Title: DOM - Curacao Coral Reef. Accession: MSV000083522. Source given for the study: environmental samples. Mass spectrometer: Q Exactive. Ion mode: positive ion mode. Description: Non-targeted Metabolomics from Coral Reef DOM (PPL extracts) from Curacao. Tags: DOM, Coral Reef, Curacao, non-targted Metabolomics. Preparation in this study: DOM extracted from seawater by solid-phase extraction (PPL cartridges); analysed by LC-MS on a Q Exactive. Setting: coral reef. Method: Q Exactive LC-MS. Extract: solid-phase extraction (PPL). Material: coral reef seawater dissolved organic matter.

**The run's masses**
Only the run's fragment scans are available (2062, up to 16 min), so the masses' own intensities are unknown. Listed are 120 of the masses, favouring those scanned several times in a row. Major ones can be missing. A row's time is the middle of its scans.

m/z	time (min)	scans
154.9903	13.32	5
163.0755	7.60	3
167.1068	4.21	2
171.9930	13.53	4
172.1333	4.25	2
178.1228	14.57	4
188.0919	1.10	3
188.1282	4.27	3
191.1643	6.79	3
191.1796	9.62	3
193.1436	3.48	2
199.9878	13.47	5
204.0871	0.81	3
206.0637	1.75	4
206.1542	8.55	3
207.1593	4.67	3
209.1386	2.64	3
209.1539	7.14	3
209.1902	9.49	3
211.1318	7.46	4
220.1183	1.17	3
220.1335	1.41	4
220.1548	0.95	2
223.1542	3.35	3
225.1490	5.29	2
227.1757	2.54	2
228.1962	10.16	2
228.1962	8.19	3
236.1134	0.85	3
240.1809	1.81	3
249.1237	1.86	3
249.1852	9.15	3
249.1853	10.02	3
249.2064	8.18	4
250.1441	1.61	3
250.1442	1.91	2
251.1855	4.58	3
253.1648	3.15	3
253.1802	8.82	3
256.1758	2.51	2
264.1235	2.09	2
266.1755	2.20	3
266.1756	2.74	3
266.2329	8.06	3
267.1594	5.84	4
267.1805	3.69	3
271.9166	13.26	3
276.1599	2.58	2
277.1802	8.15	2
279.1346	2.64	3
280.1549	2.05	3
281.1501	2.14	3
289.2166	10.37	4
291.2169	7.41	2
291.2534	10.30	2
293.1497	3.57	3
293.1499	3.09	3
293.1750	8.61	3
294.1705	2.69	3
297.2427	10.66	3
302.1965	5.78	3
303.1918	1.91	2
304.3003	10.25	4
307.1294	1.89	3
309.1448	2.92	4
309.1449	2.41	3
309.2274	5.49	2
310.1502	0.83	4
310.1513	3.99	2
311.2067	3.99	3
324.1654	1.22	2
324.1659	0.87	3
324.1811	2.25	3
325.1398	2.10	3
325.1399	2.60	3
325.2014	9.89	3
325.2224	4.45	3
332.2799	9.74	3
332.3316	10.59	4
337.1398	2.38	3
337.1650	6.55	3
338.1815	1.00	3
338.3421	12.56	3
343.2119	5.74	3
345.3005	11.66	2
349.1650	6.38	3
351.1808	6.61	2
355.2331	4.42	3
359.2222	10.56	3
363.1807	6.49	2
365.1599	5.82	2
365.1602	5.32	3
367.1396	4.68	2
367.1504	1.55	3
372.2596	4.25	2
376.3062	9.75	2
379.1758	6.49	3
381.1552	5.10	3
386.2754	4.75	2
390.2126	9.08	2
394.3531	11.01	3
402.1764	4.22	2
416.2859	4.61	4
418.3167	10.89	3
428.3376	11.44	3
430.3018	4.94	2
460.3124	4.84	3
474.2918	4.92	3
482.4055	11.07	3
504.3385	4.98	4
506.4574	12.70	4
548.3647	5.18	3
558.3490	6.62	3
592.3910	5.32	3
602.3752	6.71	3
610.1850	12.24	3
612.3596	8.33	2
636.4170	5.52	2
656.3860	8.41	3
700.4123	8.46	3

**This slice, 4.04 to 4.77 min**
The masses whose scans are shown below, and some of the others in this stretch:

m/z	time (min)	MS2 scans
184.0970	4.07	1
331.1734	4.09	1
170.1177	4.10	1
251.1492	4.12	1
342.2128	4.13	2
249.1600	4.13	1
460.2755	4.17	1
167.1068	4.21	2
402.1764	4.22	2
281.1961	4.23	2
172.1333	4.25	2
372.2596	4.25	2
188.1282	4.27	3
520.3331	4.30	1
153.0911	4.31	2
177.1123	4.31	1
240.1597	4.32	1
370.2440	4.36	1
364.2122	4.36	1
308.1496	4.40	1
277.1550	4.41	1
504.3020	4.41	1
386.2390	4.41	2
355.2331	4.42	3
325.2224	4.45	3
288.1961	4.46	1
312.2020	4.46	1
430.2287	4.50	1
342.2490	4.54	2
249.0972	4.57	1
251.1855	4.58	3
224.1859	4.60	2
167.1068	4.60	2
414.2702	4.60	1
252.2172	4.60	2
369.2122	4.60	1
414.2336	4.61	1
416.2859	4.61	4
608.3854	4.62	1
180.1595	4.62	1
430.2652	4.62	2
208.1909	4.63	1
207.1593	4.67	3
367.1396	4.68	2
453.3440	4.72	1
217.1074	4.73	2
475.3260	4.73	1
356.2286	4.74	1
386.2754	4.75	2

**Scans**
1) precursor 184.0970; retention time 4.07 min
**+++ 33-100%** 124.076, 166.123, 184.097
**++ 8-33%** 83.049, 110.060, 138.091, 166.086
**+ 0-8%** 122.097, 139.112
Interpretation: The ion is C9H14NO3+.
Peak assignments:
- m/z 83.049 C5H7O+ (C4H7NO2 lost)
- m/z 110.060 C6H8NO+ (C3H6O2 lost)
- m/z 122.097 C8H12N+ (CH2O3 lost)
- m/z 124.076 C7H10NO+ (C2H4O2 lost)
- m/z 138.091 C8H12NO+ (CH2O2 lost)
- m/z 166.086 C9H12NO2+ (H2O lost)
- m/z 184.097 precursor

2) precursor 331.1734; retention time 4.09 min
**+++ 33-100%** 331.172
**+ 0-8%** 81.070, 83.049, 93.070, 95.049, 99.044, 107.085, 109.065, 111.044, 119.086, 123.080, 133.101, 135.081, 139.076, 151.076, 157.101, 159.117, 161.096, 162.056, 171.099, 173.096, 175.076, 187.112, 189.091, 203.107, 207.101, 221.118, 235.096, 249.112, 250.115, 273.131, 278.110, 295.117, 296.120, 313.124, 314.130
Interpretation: Ion C14H28NaO7+, likely [M+Na]+ of C14H28O7; structure open. Another ion of the same compound would help confirm this.
Peak assignments:
- m/z 81.070 C6H9+
- m/z 83.049 C5H7O+
- m/z 93.070 C7H9+
- m/z 95.049 C6H7O+
- m/z 99.044 C5H7O2+
- m/z 107.085 C8H11+
- m/z 109.065 C7H9O+
- m/z 111.044 C6H7O2+
- m/z 119.086 C9H11+
- m/z 123.080 C8H11O+
- m/z 133.101 C10H13+
- m/z 135.081 C9H11O+
- m/z 139.076 C8H11O2+
- m/z 151.076 C9H11O2+
- m/z 157.101 C12H13+
- m/z 159.117 C12H15+
- m/z 161.096 C11H13O+
- m/z 171.099 C7H16NaO3+ (C7H12O4 lost)
- m/z 173.096 C12H13O+
- m/z 175.076 C11H11O2+
- m/z 187.112 C13H15O+
- m/z 189.091 C12H13O2+
- m/z 203.107 C13H15O2+
- m/z 207.101 C12H15O3+
- m/z 221.118 C13H17O3+
- m/z 273.131 C11H22NaO6+ (C3H6O lost)
- m/z 331.172 precursor

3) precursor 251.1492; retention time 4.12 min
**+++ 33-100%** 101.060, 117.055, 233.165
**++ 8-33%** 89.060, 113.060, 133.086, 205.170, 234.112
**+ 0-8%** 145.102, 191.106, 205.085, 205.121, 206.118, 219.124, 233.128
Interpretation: Ion C11H23O6+, likely [M+H]+ of C11H22O6; structure open.
Peak assignments:
- m/z 89.060 C4H9O2+ (C7H14O4 lost)
- m/z 101.060 C5H9O2+ (C6H14O4 lost)
- m/z 113.060 C6H9O2+
- m/z 117.055 C5H9O3+ (C6H14O3 lost)
- m/z 133.086 C6H13O3+ (C5H10O3 lost)
- m/z 219.124 C10H19O5+ (CH4O lost)

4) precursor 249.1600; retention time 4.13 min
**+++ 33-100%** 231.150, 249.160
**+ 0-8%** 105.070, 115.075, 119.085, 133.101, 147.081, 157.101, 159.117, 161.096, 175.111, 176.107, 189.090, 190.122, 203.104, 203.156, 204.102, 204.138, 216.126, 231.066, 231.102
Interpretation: The ion is C14H21N2O2+.
Peak assignments:
- m/z 105.070 C8H9+ (C6H12N2O2 lost)
- m/z 115.075 C6H11O2+ (C8H10N2 lost)
- m/z 119.085 C9H11+ (C5H10N2O2 lost)
- m/z 133.101 C10H13+ (C4H8N2O2 lost)
- m/z 147.081 C10H11O+ (C4H10N2O lost)
- m/z 157.101 C12H13+ (C2H8N2O2 lost)
- m/z 159.117 C12H15+ (C2H6N2O2 lost)
- m/z 161.096 C11H13O+ (C3H8N2O lost)
- m/z 175.111 C12H15O+ (C2H6N2O lost)
- m/z 176.107 C11H14NO+ (C3H7NO lost)
- m/z 190.122 C12H16NO+ (C2H5NO lost)
- m/z 204.102 C12H14NO2+ (C2H7N lost)
- m/z 204.138 C13H18NO+ (CH3NO lost)
- m/z 231.150 C14H19N2O+ (H2O lost)
- m/z 249.160 precursor

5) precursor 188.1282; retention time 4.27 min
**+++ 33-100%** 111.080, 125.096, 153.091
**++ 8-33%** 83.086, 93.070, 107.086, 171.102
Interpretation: The ion is C9H18NO3+.
Peak assignments:
- m/z 83.086 C6H11+ (C3H7NO3 lost)
- m/z 93.070 C7H9+
- m/z 107.086 C8H11+
- m/z 111.080 C7H11O+ (C2H7NO2 lost)
- m/z 125.096 C8H13O+ (CH5NO2 lost)
- m/z 153.091 C9H13O2+ (H2O + NH3 lost)
- m/z 171.102 C9H15O3+ (NH3 lost)

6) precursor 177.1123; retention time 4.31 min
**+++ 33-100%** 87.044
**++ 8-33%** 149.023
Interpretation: Ion C8H17O4+, likely [M+H]+ of C8H16O4; structure open.
Peak assignments:
- m/z 87.044 C4H7O2+ (C4H10O2 lost)
Ranked candidates for C8H16O4 [M+H]+:
- 0.46 2-(2-ethoxyethoxy)ethyl acetate, CCOCCOCCOC(C)=O
- 0.54 something else

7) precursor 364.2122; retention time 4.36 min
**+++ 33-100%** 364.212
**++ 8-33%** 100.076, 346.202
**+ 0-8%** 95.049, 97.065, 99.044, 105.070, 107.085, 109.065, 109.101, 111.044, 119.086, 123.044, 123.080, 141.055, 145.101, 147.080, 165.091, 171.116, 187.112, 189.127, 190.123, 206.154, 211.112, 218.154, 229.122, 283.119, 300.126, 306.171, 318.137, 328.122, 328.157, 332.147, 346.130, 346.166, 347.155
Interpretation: The ion is C20H30NO5+.
Peak assignments:
- m/z 95.049 C6H7O+
- m/z 97.065 C6H9O+
- m/z 99.044 C5H7O2+
- m/z 100.076 C5H10NO+
- m/z 105.070 C8H9+
- m/z 107.085 C8H11+
- m/z 109.065 C7H9O+
- m/z 109.101 C8H13+
- m/z 111.044 C6H7O2+
- m/z 119.086 C9H11+
- m/z 123.044 C7H7O2+
- m/z 123.080 C8H11O+
- m/z 141.055 C7H9O3+
- m/z 145.101 C11H13+
- m/z 147.080 C10H11O+
- m/z 165.091 C10H13O2+ (C10H17NO3 lost)
- m/z 171.116 C13H15+ (C7H15NO5 lost)
- m/z 187.112 C13H15O+ (C7H15NO4 lost)
- m/z 189.127 C13H17O+ (C7H13NO4 lost)
- m/z 190.123 C12H16NO+ (C8H14O4 lost)
- m/z 206.154 C13H20NO+ (C7H10O4 lost)
- m/z 218.154 C14H20NO+ (C6H10O4 lost)
- m/z 229.122 C15H17O2+ (C5H13NO3 lost)
- m/z 306.171 C17H24NO4+ (C3H6O lost)
- m/z 346.202 C20H28NO4+ (H2O lost)
- m/z 364.212 precursor

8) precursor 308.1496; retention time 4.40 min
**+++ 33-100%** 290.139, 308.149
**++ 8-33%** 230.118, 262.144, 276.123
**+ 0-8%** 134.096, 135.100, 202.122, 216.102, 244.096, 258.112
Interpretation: Ion C16H22NO5+, likely [M+H]+ of C16H21NO5; structure open.
Peak assignments:
- m/z 134.096 C9H12N+ (C7H10O5 lost)
- m/z 202.122 C13H16NO+ (C3H6O4 lost)
- m/z 216.102 C13H14NO2+ (C3H8O3 lost)
- m/z 230.118 C14H16NO2+ (C2H6O3 lost)
- m/z 244.096 C14H14NO3+
- m/z 258.112 C15H16NO3+
- m/z 262.144 C15H20NO3+ (CH2O2 lost)
- m/z 276.123 C15H18NO4+ (CH4O lost)
- m/z 290.139 C16H20NO4+ (H2O lost)
- m/z 308.149 precursor

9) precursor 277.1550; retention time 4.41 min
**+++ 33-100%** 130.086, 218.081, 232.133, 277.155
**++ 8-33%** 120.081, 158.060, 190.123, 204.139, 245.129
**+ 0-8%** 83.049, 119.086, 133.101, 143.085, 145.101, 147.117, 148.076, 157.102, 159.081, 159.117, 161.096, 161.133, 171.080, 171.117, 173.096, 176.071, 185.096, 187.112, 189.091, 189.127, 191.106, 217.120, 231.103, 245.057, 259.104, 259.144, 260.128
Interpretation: Tentative composition C15H21N2O3+.
Peak assignments:
- m/z 83.049 C5H7O+ (C10H14N2O2 lost)
- m/z 119.086 C9H11+ (C6H10N2O3 lost)
- m/z 120.081 C8H10N+ (C7H11NO3 lost)
- m/z 130.086 C6H12NO2+ (C9H9NO lost)
- m/z 133.101 C10H13+ (C5H8N2O3 lost)
- m/z 143.085 C11H11+ (C4H10N2O3 lost)
- m/z 145.101 C11H13+ (C4H8N2O3 lost)
- m/z 147.117 C11H15+ (C4H6N2O3 lost)
- m/z 148.076 C9H10NO+ (C6H11NO2 lost)
- m/z 157.102 C12H13+ (C3H8N2O3 lost)
- m/z 158.060 C10H8NO+ (C5H13NO2 lost)
- m/z 159.081 C11H11O+ (C4H10N2O2 lost)
- m/z 159.117 C12H15+ (C3H6N2O3 lost)
- m/z 161.096 C11H13O+ (C4H8N2O2 lost)
- m/z 161.133 C12H17+ (C3H4N2O3 lost)
- m/z 171.080 C12H11O+ (C3H10N2O2 lost)
- m/z 171.117 C13H15+ (C2H6N2O3 lost)
- m/z 173.096 C12H13O+ (C3H8N2O2 lost)
- m/z 176.071 C10H10NO2+ (C5H11NO lost)
- m/z 185.096 C13H13O+ (C2H8N2O2 lost)
- m/z 187.112 C13H15O+ (C2H6N2O2 lost)
- m/z 189.091 C12H13O2+ (C3H8N2O lost)
- m/z 189.127 C13H17O+ (C2H4N2O2 lost)
- m/z 190.123 C12H16NO+ (C3H5NO2 lost)
- m/z 191.106 C12H15O2+ (C3H6N2O lost)
- m/z 204.139 C13H18NO+ (C2H3NO2 lost)
- m/z 218.081 C12H12NO3+ (C3H9N lost)
- m/z 231.103 C14H15O3+ (CH6N2 lost)
- m/z 232.133 C14H18NO2+ (CH3NO lost)
- m/z 245.129 C14H17N2O2+ (CH4O lost)
- m/z 259.144 C15H19N2O2+ (H2O lost)
- m/z 260.128 C15H18NO3+ (NH3 lost)
- m/z 277.155 precursor

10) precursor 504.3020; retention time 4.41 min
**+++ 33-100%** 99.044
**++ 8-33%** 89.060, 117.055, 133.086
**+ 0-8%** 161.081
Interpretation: Ion C21H46NO12+, likely [M+NH4]+ of C21H42O12; structure open. Likely class: Carboxylic acids and derivatives.
Peak assignments:
- m/z 89.060 C4H9O2+
- m/z 99.044 C5H7O2+
- m/z 117.055 C5H9O3+
- m/z 133.086 C6H13O3+
- m/z 161.081 C7H13O4+
Ranked candidates for C21H42O12 [M+NH4]+:
- 0.26 O=C(O)CCOCCOCCOCCOCCOCCOCCOCCOCCOCCO
- 0.07 O=C(CCOCCOCCOCCOCCOCCOCCOCCOCCO)OCCO (in silico)
- 0.67 something else

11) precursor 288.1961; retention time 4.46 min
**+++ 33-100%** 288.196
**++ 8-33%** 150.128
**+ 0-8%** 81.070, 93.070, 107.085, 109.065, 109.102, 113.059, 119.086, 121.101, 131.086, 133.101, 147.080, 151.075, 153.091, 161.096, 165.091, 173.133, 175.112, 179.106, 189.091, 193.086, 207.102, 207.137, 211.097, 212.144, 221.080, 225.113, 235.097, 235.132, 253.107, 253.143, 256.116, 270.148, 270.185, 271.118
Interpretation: The ion is C18H26NO2+.

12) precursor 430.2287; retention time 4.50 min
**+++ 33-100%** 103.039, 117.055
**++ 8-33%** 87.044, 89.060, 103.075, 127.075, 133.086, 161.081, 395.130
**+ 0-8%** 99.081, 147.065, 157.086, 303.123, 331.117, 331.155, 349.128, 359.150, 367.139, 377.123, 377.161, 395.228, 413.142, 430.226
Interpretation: Ion C17H36NO11+, likely [M+NH4]+ of C17H32O11; structure open. Likely class: Carboxylic acids and derivatives.
Peak assignments:
- m/z 87.044 C4H7O2+
- m/z 89.060 C4H9O2+
- m/z 99.081 C6H11O+
- m/z 103.039 C4H7O3+
- m/z 103.075 C5H11O2+
- m/z 117.055 C5H9O3+
- m/z 127.075 C7H11O2+
- m/z 133.086 C6H13O3+
- m/z 147.065 C6H11O4+
- m/z 157.086 C8H13O3+
- m/z 161.081 C7H13O4+
- m/z 430.226 precursor
Ranked candidates for C17H32O11 [M+NH4]+:
- 0.44 COC(=O)COCCOCCOCCOCCOCCOCCOCC(=O)O
- 0.56 something else

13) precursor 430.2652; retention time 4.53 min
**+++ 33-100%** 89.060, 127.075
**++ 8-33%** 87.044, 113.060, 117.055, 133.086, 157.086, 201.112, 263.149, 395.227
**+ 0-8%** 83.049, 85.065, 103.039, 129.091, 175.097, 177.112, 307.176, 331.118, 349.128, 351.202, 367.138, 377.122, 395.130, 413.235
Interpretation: Ion C18H40NO10+, likely [M+NH4]+ of C18H36O10; structure open.
Peak assignments:
- m/z 83.049 C5H7O+
- m/z 85.065 C5H9O+
- m/z 87.044 C4H7O2+
- m/z 89.060 C4H9O2+
- m/z 103.039 C4H7O3+
- m/z 113.060 C6H9O2+
- m/z 117.055 C5H9O3+
- m/z 127.075 C7H11O2+
- m/z 129.091 C7H13O2+
- m/z 133.086 C6H13O3+
- m/z 157.086 C8H13O3+
- m/z 175.097 C8H15O4+
- m/z 177.112 C8H17O4+
- m/z 201.112 C10H17O4+
- m/z 351.202 C16H31O8+
- m/z 395.227 C18H35O9+ (H2O + NH3 lost)

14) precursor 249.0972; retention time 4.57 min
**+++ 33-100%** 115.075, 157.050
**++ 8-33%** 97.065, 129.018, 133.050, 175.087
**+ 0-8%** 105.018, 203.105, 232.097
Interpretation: Ion C10H17O7+, likely [M+H]+ of C10H16O7; structure open. This scan alone may not settle the call.
Peak assignments:
- m/z 97.065 C6H9O+ (C4H8O6 lost)
- m/z 105.018 C3H5O4+ (C7H12O3 lost)
- m/z 115.075 C6H11O2+ (C4H6O5 lost)
- m/z 129.018 C5H5O4+ (C5H12O3 lost)
- m/z 133.050 C5H9O4+ (C5H8O3 lost)
- m/z 157.050 C7H9O4+ (C3H8O3 lost)

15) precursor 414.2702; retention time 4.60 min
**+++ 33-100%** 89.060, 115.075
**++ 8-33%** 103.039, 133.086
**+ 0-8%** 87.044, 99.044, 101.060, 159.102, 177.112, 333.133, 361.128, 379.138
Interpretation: Ion C18H40NO9+, likely [M+NH4]+ of C18H36O9; structure open.
Peak assignments:
- m/z 87.044 C4H7O2+
- m/z 89.060 C4H9O2+
- m/z 99.044 C5H7O2+
- m/z 101.060 C5H9O2+
- m/z 103.039 C4H7O3+
- m/z 115.075 C6H11O2+
- m/z 133.086 C6H13O3+
- m/z 159.102 C8H15O3+
- m/z 177.112 C8H17O4+
Ranked candidates for C18H36O9 [M+NH4]+:
- 0.23 C=COCCOCCOCCOCCOCCOCCOCCOCCO
- 0.77 something else

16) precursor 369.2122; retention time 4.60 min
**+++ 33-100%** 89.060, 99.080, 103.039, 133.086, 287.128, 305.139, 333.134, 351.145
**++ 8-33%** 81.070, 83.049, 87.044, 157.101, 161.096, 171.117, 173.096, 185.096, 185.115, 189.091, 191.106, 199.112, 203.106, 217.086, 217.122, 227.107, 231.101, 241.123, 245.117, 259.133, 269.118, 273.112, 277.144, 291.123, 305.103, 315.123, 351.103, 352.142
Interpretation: Ion C16H33O9+, likely [M+H]+ of C16H32O9; structure open.
Peak assignments:
- m/z 81.070 C6H9+
- m/z 83.049 C5H7O+
- m/z 87.044 C4H7O2+
- m/z 89.060 C4H9O2+
- m/z 99.080 C6H11O+
- m/z 103.039 C4H7O3+
- m/z 133.086 C6H13O3+
- m/z 157.101 C12H13+
- m/z 161.096 C11H13O+
- m/z 171.117 C13H15+
- m/z 173.096 C12H13O+
- m/z 185.096 C13H13O+
- m/z 189.091 C12H13O2+
- m/z 191.106 C12H15O2+
- m/z 199.112 C14H15O+

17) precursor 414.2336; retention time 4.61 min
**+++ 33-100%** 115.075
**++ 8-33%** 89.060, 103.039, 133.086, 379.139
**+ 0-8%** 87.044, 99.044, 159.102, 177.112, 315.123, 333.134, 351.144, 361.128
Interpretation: Ion C17H36NO10+, likely [M+NH4]+ of C17H32O10; structure open.
Peak assignments:
- m/z 87.044 C4H7O2+
- m/z 89.060 C4H9O2+
- m/z 99.044 C5H7O2+
- m/z 103.039 C4H7O3+
- m/z 115.075 C6H11O2+
- m/z 133.086 C6H13O3+
- m/z 159.102 C8H15O3+
- m/z 177.112 C8H17O4+

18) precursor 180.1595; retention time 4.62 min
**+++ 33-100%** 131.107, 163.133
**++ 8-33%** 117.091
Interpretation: Ion C8H22NO3+, likely [M+NH4]+ of C8H18O3; structure open.
Peak assignments:
- m/z 117.091 C6H13O2+
- m/z 131.107 C7H15O2+
- m/z 163.133 C8H19O3+ (NH3 lost)

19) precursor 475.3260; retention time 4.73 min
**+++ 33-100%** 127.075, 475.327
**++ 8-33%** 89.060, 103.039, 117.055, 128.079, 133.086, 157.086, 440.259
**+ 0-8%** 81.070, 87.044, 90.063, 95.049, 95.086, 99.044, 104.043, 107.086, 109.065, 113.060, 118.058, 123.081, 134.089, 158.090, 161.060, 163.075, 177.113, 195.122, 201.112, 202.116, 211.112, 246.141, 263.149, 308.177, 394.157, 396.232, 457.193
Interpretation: Tentative composition C24H44N4NaO4+. Another ion of the same compound would help confirm this.
Peak assignments:
- m/z 81.070 C6H9+
- m/z 87.044 C4H7O2+
- m/z 95.049 C6H7O+
- m/z 95.086 C7H11+
- m/z 99.044 C5H7O2+
- m/z 103.039 C4H7O3+
- m/z 107.086 C8H11+
- m/z 109.065 C7H9O+
- m/z 113.060 C6H9O2+
- m/z 117.055 C5H9O3+
- m/z 123.081 C8H11O+
- m/z 127.075 C7H11O2+
- m/z 128.079 C3H11N3NaO+
- m/z 157.086 C8H13O3+
- m/z 158.090 C4H13N3NaO2+
- m/z 161.060 C10H9O2+
- m/z 163.075 C10H11O2+
- m/z 195.122 C7H16N4NaO+
- m/z 201.112 C10H17O4+
- m/z 202.116 C6H17N3NaO3+
- m/z 211.112 C15H15O+
- m/z 263.149 C11H20N4NaO2+
- m/z 475.327 precursor

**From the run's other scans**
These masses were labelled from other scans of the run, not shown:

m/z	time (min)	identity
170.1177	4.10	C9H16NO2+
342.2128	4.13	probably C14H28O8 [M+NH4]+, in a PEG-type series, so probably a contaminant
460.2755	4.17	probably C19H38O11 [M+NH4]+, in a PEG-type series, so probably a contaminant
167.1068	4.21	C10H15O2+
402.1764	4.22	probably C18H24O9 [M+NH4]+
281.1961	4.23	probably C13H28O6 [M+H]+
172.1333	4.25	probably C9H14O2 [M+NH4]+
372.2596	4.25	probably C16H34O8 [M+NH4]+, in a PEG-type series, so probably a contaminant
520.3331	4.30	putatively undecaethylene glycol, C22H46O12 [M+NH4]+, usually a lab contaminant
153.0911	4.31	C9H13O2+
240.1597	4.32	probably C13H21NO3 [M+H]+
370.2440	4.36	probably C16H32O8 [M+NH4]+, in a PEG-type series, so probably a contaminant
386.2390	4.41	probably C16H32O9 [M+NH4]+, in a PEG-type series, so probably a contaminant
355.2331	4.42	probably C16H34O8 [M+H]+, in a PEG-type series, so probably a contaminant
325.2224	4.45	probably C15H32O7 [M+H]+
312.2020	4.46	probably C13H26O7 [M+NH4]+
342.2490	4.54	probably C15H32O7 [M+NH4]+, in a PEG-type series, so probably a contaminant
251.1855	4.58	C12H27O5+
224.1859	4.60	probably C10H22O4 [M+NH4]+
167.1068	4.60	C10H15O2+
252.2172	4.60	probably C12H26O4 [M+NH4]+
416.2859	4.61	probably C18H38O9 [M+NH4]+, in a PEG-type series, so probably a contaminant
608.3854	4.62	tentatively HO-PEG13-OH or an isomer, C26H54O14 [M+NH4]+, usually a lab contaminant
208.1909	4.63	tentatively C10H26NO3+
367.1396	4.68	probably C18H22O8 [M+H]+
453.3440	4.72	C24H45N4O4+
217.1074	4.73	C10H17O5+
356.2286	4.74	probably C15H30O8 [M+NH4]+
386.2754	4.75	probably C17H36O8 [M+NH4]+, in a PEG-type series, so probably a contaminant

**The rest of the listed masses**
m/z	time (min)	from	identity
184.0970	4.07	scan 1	C9H14NO3+
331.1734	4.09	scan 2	probably C14H28O7 [M+Na]+
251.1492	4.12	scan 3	probably C11H22O6 [M+H]+
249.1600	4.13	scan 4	C14H21N2O2+
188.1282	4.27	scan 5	C9H18NO3+
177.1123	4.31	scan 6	probably C8H16O4 [M+H]+
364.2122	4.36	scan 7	C20H30NO5+
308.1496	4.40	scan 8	probably C16H21NO5 [M+H]+
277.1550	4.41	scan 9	tentatively C15H21N2O3+
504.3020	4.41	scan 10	probably C21H42O12 [M+NH4]+, in a PEG-type series, so probably a contaminant
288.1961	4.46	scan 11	probably C18H26NO2+
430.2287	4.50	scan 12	probably C17H32O11 [M+NH4]+
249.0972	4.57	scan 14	probably C10H16O7 [M+H]+
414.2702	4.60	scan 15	probably C18H36O9 [M+NH4]+, in a PEG-type series, so probably a contaminant
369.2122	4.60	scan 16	probably C16H32O9 [M+H]+
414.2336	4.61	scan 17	probably C17H32O10 [M+NH4]+
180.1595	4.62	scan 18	probably C8H18O3 [M+NH4]+
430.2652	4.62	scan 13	probably C18H36O10 [M+NH4]+, in a PEG-type series, so probably a contaminant
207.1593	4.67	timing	probably [M+H]+ of the molecule that gives 224.1859 (C10H22O4)
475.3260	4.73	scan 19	tentatively C24H44N4NaO4+

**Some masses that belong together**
- At 4.60 min, 2 masses probably come from one molecule, C10H22O4: 224.1859 [M+NH4]+ and 207.1593 [M+H]+.